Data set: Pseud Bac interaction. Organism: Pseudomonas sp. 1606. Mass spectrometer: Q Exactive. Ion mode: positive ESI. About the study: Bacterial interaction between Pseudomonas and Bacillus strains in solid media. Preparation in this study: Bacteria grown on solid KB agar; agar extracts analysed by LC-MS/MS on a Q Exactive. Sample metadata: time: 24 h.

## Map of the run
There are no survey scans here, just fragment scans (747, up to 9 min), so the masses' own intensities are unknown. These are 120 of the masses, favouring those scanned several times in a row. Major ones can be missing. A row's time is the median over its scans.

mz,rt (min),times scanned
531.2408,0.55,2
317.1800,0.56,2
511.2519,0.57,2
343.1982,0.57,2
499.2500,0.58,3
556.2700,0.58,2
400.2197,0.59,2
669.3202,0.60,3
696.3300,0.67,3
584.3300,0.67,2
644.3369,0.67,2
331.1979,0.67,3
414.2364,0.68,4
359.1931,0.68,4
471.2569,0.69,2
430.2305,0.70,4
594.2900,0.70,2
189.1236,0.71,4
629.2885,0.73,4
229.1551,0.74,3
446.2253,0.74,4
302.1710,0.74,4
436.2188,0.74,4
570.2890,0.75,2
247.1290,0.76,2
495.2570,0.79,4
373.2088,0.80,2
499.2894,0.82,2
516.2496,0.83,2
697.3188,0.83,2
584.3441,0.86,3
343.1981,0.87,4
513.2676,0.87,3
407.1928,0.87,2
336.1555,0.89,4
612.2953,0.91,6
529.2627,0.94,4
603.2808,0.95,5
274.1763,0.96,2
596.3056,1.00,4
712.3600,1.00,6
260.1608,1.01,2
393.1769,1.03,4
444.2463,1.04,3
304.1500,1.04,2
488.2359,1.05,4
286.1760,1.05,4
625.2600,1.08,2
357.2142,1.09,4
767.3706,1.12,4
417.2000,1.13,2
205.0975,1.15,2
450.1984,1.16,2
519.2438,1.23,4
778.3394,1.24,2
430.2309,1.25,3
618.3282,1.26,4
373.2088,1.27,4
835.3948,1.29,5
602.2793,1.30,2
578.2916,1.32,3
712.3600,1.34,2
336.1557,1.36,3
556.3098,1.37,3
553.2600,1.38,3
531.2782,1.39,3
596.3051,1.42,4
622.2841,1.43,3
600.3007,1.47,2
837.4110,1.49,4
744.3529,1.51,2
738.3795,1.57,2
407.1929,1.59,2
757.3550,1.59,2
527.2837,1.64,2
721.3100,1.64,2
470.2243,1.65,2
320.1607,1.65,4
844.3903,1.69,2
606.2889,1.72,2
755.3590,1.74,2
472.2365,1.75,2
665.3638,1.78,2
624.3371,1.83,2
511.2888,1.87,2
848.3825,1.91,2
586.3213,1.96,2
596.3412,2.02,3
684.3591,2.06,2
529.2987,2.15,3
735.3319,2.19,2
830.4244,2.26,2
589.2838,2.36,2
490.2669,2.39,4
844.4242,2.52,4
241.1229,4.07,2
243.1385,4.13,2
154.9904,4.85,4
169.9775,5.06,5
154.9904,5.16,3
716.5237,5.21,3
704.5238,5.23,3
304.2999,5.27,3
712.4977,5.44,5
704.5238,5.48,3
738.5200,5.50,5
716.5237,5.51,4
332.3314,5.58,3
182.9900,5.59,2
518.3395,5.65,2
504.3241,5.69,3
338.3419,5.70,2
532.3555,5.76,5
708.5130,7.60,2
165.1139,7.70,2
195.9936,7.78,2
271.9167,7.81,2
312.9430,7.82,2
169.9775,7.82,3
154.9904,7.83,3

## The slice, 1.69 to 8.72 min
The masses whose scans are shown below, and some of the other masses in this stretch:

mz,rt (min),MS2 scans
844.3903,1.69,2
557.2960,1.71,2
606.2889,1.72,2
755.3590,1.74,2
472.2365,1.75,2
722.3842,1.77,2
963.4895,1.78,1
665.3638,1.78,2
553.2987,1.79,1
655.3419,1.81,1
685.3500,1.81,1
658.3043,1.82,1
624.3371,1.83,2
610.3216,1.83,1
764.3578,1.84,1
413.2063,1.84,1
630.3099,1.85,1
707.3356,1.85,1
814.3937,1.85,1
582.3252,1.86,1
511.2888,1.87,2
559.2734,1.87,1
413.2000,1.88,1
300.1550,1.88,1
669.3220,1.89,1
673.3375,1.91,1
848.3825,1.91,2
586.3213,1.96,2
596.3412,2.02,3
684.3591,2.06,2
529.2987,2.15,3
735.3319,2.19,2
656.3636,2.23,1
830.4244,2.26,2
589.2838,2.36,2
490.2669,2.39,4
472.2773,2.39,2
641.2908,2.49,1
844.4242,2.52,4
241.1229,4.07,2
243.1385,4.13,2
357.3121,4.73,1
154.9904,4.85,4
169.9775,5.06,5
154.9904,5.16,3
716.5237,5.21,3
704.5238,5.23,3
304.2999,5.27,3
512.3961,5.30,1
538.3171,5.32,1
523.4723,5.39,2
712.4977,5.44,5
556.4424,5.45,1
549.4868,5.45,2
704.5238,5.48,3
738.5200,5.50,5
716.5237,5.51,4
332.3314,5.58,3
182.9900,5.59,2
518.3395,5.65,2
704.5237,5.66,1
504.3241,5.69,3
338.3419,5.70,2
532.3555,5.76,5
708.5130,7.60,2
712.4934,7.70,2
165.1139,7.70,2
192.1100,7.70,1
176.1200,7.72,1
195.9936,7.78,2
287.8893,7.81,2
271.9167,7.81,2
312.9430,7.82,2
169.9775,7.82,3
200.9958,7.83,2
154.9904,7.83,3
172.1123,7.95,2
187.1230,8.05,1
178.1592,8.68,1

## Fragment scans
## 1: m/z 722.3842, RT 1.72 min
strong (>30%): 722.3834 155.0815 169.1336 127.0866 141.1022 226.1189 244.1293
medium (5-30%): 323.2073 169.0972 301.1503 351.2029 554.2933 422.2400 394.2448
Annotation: Fragment formulas: 244.1293 C10H18N3O4+, 226.1189 C10H16N3O3+, 169.1336 C9H17N2O+, 169.0972 C8H13N2O2+, 141.1022 C7H13N2O+, 127.0866 C6H11N2O+. C32H52N9O10+; most likely C32H51N9O10 as [M+H]+. No structure assigned. Estimated probability 0.78.

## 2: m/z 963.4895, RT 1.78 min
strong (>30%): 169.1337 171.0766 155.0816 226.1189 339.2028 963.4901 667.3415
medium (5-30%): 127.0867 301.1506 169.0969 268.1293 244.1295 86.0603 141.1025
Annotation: Assigned product ions: 171.0766 C7H11N2O3+, 169.1337 C9H17N2O+. Best ion formula, uncertain: C42H67N12O14+. Estimated probability 0.53.

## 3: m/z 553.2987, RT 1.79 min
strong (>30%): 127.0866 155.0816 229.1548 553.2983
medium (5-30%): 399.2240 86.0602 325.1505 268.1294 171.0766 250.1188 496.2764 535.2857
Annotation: C25H41N6O8+; most likely C25H40N6O8 as [M+H]+. No structure assigned. Estimated probability 0.93. Class: Polypeptides. This scan alone may not settle the call.
Structure candidates for C25H40N6O8 [M+H]+, most likely first:
  CCC(C)C(NC(=O)C1CCCN1C(=O)CNC(=O)C1CC(O)CN1C(=O)C1CCCN1C(=O)CN)C(=O)O (in silico) (8%)
  CC(C)CC(NC(=O)C1CCCN1C(=O)CNC(=O)C1CC(O)CN1C(=O)C1CCCN1C(=O)CN)C(=O)O (in silico) (3%)
  other (89%)

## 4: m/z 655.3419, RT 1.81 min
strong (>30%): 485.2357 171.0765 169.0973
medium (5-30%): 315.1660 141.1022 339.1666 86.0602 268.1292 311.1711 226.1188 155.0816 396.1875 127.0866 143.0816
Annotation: Fragment formulas: 485.2357 C20H33N6O8+, 171.0765 C7H11N2O3+. C28H47N8O10+; most likely C28H46N8O10 as [M+H]+. No structure assigned. Estimated probability 0.81.

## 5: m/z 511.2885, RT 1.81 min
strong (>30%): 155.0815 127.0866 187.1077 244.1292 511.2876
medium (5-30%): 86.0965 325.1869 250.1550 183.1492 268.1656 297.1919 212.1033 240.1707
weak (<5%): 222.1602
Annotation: Assigned product ions: 244.1292 C10H18N3O4+, 187.1077 C8H15N2O3+, 127.0866 C6H11N2O+. C23H39N6O7+; most likely C23H38N6O7 as [M+H]+. No structure assigned. Estimated probability 0.95.

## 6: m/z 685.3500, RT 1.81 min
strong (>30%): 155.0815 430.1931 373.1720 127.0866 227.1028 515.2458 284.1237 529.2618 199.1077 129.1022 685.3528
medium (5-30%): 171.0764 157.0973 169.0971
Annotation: Fragment formulas: 430.1931 C17H28N5O8+, 227.1028 C10H15N2O4+, 127.0866 C6H11N2O+. Best ion formula, uncertain: C29H49N8O11+. Estimated probability 0.67.

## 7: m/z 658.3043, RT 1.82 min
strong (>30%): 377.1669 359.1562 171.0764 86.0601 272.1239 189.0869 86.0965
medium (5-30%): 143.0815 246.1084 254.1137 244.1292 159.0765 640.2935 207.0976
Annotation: Best ion formula, uncertain: C27H44N7O12+. The call may need more than this one scan. Estimated probability 0.73.

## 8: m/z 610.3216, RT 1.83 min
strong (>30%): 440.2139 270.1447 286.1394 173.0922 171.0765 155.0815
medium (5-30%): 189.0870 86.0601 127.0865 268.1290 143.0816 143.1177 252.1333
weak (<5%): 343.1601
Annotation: Best ion formula, uncertain: C27H44N7O9+. Estimated probability 0.65.

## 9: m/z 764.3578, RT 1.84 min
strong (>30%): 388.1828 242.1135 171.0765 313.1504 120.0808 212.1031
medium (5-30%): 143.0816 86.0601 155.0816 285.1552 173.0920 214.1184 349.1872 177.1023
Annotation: Assigned product ions: 242.1135 C10H16N3O4+, 212.1031 C9H14N3O3+, 171.0765 C7H11N2O3+, 120.0808 C8H10N+. Best ion formula, uncertain: C33H50N9O12+. Estimated probability 0.59.

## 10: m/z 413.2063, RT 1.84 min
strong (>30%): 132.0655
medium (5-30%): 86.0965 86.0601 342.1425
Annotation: Candidate ion formulas, none certain: C23H29N2O5+, score 0.09. Low-mass fragments fit 132.0655 C5H10NO3+, 86.0965 C5H12N+, 86.0601 C4H8NO+. Possible markers: 86.0965 (leucine or isoleucine immonium).

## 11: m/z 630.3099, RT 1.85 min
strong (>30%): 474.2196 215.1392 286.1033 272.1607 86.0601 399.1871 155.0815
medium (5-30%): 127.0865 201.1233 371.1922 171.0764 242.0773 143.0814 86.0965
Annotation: Fragments: 474.2196 C19H32N5O9+, 215.1392 C10H19N2O3+. C26H44N7O11+; most likely C26H43N7O11 as [M+H]+. No structure assigned. Estimated probability 0.93. Class: Carboxylic acids and derivatives.

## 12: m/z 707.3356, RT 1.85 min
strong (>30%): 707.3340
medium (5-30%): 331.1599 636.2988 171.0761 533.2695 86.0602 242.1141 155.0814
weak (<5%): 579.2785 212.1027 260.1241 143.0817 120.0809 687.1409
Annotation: Best ion formula, uncertain: C29H48N8NaO11+. This scan alone may not settle the call. Estimated probability 0.79.

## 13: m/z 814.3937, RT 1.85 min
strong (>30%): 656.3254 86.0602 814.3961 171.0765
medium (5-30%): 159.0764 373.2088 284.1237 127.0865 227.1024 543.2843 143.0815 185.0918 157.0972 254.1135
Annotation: Low-mass fragments fit 171.0765 C7H11N2O3+, 159.0764 C6H11N2O3+, 143.0815 C6H11N2O2+, 127.0865 C6H11N2O+, 86.0602 C4H8NO+.

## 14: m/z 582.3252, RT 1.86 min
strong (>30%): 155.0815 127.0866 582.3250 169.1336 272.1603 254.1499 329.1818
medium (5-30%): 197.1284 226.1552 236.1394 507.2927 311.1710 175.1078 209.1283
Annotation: C26H44N7O8+; most likely C26H43N7O8 as [M+H]+. No structure assigned. This scan alone may not settle the call. Estimated probability 0.88.
Structure candidates for C26H43N7O8 [M+H]+, most likely first:
  CC(C)C(NC(=O)C1CCCN1C(=O)CN)C(=O)NCC(=O)N1CCCC1C(=O)NC(C(=O)NCC(=O)O)C(C)C (in silico) (15%)
  other (85%)

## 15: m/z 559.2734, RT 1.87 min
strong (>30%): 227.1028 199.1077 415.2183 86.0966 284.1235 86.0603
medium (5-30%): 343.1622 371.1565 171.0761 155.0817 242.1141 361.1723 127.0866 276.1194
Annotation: Low-mass fragments fit 171.0761 C7H11N2O3+, 127.0866 C6H11N2O+, 86.0966 C5H12N+, 86.0603 C4H8NO+. Possible markers: 86.0966 (leucine or isoleucine immonium).

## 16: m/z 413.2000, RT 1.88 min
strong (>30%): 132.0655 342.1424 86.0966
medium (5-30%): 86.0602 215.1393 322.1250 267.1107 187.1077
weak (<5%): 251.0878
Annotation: Low-mass fragments fit 132.0655 C5H10NO3+, 86.0966 C5H12N+, 86.0602 C4H8NO+. Possible markers: 86.0966 (leucine or isoleucine immonium).

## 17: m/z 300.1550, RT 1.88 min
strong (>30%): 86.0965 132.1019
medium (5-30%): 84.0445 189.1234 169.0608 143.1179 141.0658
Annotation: Assigned product ions: 132.1019 C6H14NO2+, 86.0965 C5H12N+, 84.0445 C4H6NO+. C13H22N3O5+; most likely C13H21N3O5 as [M+H]+. No structure assigned. Estimated probability 0.88. Class: Carboxylic acids and derivatives.
Structure candidates for C13H21N3O5 [M+H]+, most likely first:
  CC(C)CC(NC(=O)CNC(=O)C1CCC(=O)N1)C(=O)O (in silico) (15%)
  other (85%)

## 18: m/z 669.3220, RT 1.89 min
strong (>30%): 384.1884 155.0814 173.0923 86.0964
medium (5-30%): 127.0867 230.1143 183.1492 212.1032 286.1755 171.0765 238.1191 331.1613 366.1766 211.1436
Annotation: Low-mass fragments fit 173.0923 C7H13N2O3+, 171.0765 C7H11N2O3+, 127.0867 C6H11N2O+, 86.0964 C5H12N+. Possible markers: 86.0964 (leucine or isoleucine immonium).

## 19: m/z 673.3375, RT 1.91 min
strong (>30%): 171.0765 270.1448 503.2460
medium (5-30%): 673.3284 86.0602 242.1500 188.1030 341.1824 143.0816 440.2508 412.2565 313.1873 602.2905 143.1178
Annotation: Low-mass fragments fit 171.0765 C7H11N2O3+, 143.1178 C7H15N2O+, 143.0816 C6H11N2O2+, 86.0602 C4H8NO+.

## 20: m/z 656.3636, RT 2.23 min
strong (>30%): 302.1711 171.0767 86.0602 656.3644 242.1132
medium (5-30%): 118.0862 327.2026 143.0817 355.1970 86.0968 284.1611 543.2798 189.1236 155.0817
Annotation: Low-mass fragments fit 171.0767 C7H11N2O3+, 143.0817 C6H11N2O2+, 118.0862 C5H12NO2+, 86.0968 C5H12N+, 86.0602 C4H8NO+.

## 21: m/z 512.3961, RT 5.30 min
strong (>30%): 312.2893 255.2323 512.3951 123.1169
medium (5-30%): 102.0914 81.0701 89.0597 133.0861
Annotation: Assigned product ions: 312.2893 C19H38NO2+, 255.2323 C16H31O2+, 123.1169 C9H15+, 102.0914 C5H12NO+. C29H54NO6+; most likely C29H53NO6 as [M+H]+. No structure assigned. Estimated probability 0.76.
Structure candidates for C29H53NO6 [M+H]+, most likely first:
  CCCCCCCCCCCCCC(=O)OCCN1C(C)(C)CC(OC(=O)CCC(=O)O)CC1(C)C (in silico) (17%)
  other (83%)

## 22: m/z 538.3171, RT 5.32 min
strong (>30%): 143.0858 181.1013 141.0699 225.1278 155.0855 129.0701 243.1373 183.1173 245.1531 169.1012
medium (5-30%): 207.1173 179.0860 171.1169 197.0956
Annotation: Fragments: 181.1013 C14H13+, 143.0858 C11H11+. Best ion formula, uncertain: C32H44NO6+. Estimated probability 0.59.

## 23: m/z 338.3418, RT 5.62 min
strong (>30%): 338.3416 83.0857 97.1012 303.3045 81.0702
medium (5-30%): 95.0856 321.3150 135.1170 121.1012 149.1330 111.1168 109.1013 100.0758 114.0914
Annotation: Fragments: 303.3045 C22H39+, 97.1012 C7H13+, 83.0857 C6H11+, 81.0702 C6H9+. C22H44NO+; most likely C22H43NO as [M+H]+. No structure assigned. Estimated probability 0.98. Class: Fatty Acyls.

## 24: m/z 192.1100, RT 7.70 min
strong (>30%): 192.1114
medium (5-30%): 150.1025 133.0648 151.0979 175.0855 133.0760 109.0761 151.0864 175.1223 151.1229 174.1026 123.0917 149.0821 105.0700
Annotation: Low-mass fragments fit 151.0979 C7H11N4+, 150.1025 C8H12N3+, 149.0821 C7H9N4+, 123.0917 C7H11N2+, 109.0761 C6H9N2+.

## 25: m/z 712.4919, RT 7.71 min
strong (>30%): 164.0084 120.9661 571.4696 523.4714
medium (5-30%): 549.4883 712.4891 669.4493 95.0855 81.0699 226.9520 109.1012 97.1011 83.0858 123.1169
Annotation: C37H72NNaO8P+; most likely C37H72NO8P as [M+Na]+. No structure assigned. Estimated probability 0.88. Class: Glycerophospholipids. This scan alone may not settle the call.

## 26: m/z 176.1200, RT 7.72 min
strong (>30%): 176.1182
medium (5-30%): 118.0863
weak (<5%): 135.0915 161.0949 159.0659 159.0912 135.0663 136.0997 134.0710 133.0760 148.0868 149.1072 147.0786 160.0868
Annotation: Assigned product ions: 159.0912 C10H11N2+, 135.0915 C8H11N2+, 134.0710 C7H8N3+, 133.0760 C8H9N2+. Best ion formula, uncertain: C10H14N3+.

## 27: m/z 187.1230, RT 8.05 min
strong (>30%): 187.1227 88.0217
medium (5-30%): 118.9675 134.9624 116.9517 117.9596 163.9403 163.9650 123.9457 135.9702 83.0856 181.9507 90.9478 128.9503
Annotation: Likely inorganic or metal-containing ion. Estimated probability 0.80.

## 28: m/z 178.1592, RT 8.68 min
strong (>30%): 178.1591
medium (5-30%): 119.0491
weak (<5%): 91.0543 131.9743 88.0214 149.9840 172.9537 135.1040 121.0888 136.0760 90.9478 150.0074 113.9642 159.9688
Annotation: Best ion formula, uncertain: C12H20N+. The call may need more than this one scan.

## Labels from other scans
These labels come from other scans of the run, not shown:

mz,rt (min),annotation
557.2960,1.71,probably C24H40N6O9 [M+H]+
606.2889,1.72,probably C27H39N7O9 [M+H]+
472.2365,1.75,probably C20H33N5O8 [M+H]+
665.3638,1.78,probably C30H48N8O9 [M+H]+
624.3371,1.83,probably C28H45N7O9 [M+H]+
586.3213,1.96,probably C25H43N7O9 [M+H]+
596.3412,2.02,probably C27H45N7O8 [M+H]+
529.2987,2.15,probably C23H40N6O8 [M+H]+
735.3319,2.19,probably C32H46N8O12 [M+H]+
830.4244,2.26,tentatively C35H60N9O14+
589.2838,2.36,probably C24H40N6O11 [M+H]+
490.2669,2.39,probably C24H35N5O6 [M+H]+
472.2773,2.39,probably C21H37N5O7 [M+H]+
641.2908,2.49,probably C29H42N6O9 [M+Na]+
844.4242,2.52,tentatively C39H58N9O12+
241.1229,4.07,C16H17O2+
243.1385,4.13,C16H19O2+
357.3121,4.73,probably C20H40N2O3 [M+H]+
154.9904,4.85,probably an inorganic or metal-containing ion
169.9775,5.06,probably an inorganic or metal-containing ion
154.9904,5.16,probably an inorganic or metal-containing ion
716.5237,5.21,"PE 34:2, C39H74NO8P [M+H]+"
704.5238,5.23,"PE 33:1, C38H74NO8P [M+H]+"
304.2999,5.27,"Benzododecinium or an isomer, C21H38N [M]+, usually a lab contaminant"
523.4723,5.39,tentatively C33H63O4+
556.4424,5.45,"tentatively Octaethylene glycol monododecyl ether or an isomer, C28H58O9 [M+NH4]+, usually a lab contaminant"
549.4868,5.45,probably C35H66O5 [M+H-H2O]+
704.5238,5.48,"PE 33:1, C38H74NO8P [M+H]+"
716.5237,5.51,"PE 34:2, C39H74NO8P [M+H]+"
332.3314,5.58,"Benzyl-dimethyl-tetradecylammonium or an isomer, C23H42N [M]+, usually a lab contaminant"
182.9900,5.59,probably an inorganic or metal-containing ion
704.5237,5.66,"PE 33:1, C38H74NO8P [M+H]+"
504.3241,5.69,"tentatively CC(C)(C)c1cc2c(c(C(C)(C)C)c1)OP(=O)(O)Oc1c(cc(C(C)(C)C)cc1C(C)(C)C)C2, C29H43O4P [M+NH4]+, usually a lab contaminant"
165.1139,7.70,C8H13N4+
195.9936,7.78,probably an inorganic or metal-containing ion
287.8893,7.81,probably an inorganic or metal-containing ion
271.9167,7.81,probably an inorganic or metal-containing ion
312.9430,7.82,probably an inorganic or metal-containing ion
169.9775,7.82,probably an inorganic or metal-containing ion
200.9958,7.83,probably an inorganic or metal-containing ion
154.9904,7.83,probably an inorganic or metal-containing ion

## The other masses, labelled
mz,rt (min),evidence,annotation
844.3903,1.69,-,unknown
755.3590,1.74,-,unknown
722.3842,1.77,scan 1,probably C32H51N9O10 [M+H]+
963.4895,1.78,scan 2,tentatively C42H67N12O14+
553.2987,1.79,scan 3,probably C25H40N6O8 [M+H]+
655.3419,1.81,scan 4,probably C28H46N8O10 [M+H]+
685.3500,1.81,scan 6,tentatively C29H49N8O11+
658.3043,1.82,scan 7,tentatively C27H44N7O12+
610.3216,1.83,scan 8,tentatively C27H44N7O9+
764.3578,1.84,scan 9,tentatively C33H50N9O12+
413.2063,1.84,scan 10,unknown
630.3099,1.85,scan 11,probably C26H43N7O11 [M+H]+
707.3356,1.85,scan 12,tentatively C29H48N8NaO11+
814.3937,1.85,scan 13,unknown
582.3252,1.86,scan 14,probably C26H43N7O8 [M+H]+
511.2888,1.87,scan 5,probably C23H38N6O7 [M+H]+
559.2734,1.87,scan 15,unknown
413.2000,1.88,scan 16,unknown
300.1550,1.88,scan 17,probably C13H21N3O5 [M+H]+
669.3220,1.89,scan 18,unknown
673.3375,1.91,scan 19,unknown
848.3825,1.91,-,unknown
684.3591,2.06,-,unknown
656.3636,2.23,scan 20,unknown
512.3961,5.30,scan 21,probably C29H53NO6 [M+H]+
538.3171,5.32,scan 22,tentatively C32H44NO6+
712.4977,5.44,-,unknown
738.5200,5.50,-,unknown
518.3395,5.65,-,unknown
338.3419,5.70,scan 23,probably C22H43NO [M+H]+
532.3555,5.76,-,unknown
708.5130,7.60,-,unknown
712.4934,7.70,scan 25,probably C37H72NO8P [M+Na]+
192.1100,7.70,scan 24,unknown
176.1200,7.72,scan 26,tentatively C10H14N3+
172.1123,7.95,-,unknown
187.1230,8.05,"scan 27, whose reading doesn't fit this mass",unknown
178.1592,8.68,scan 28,tentatively C12H20N+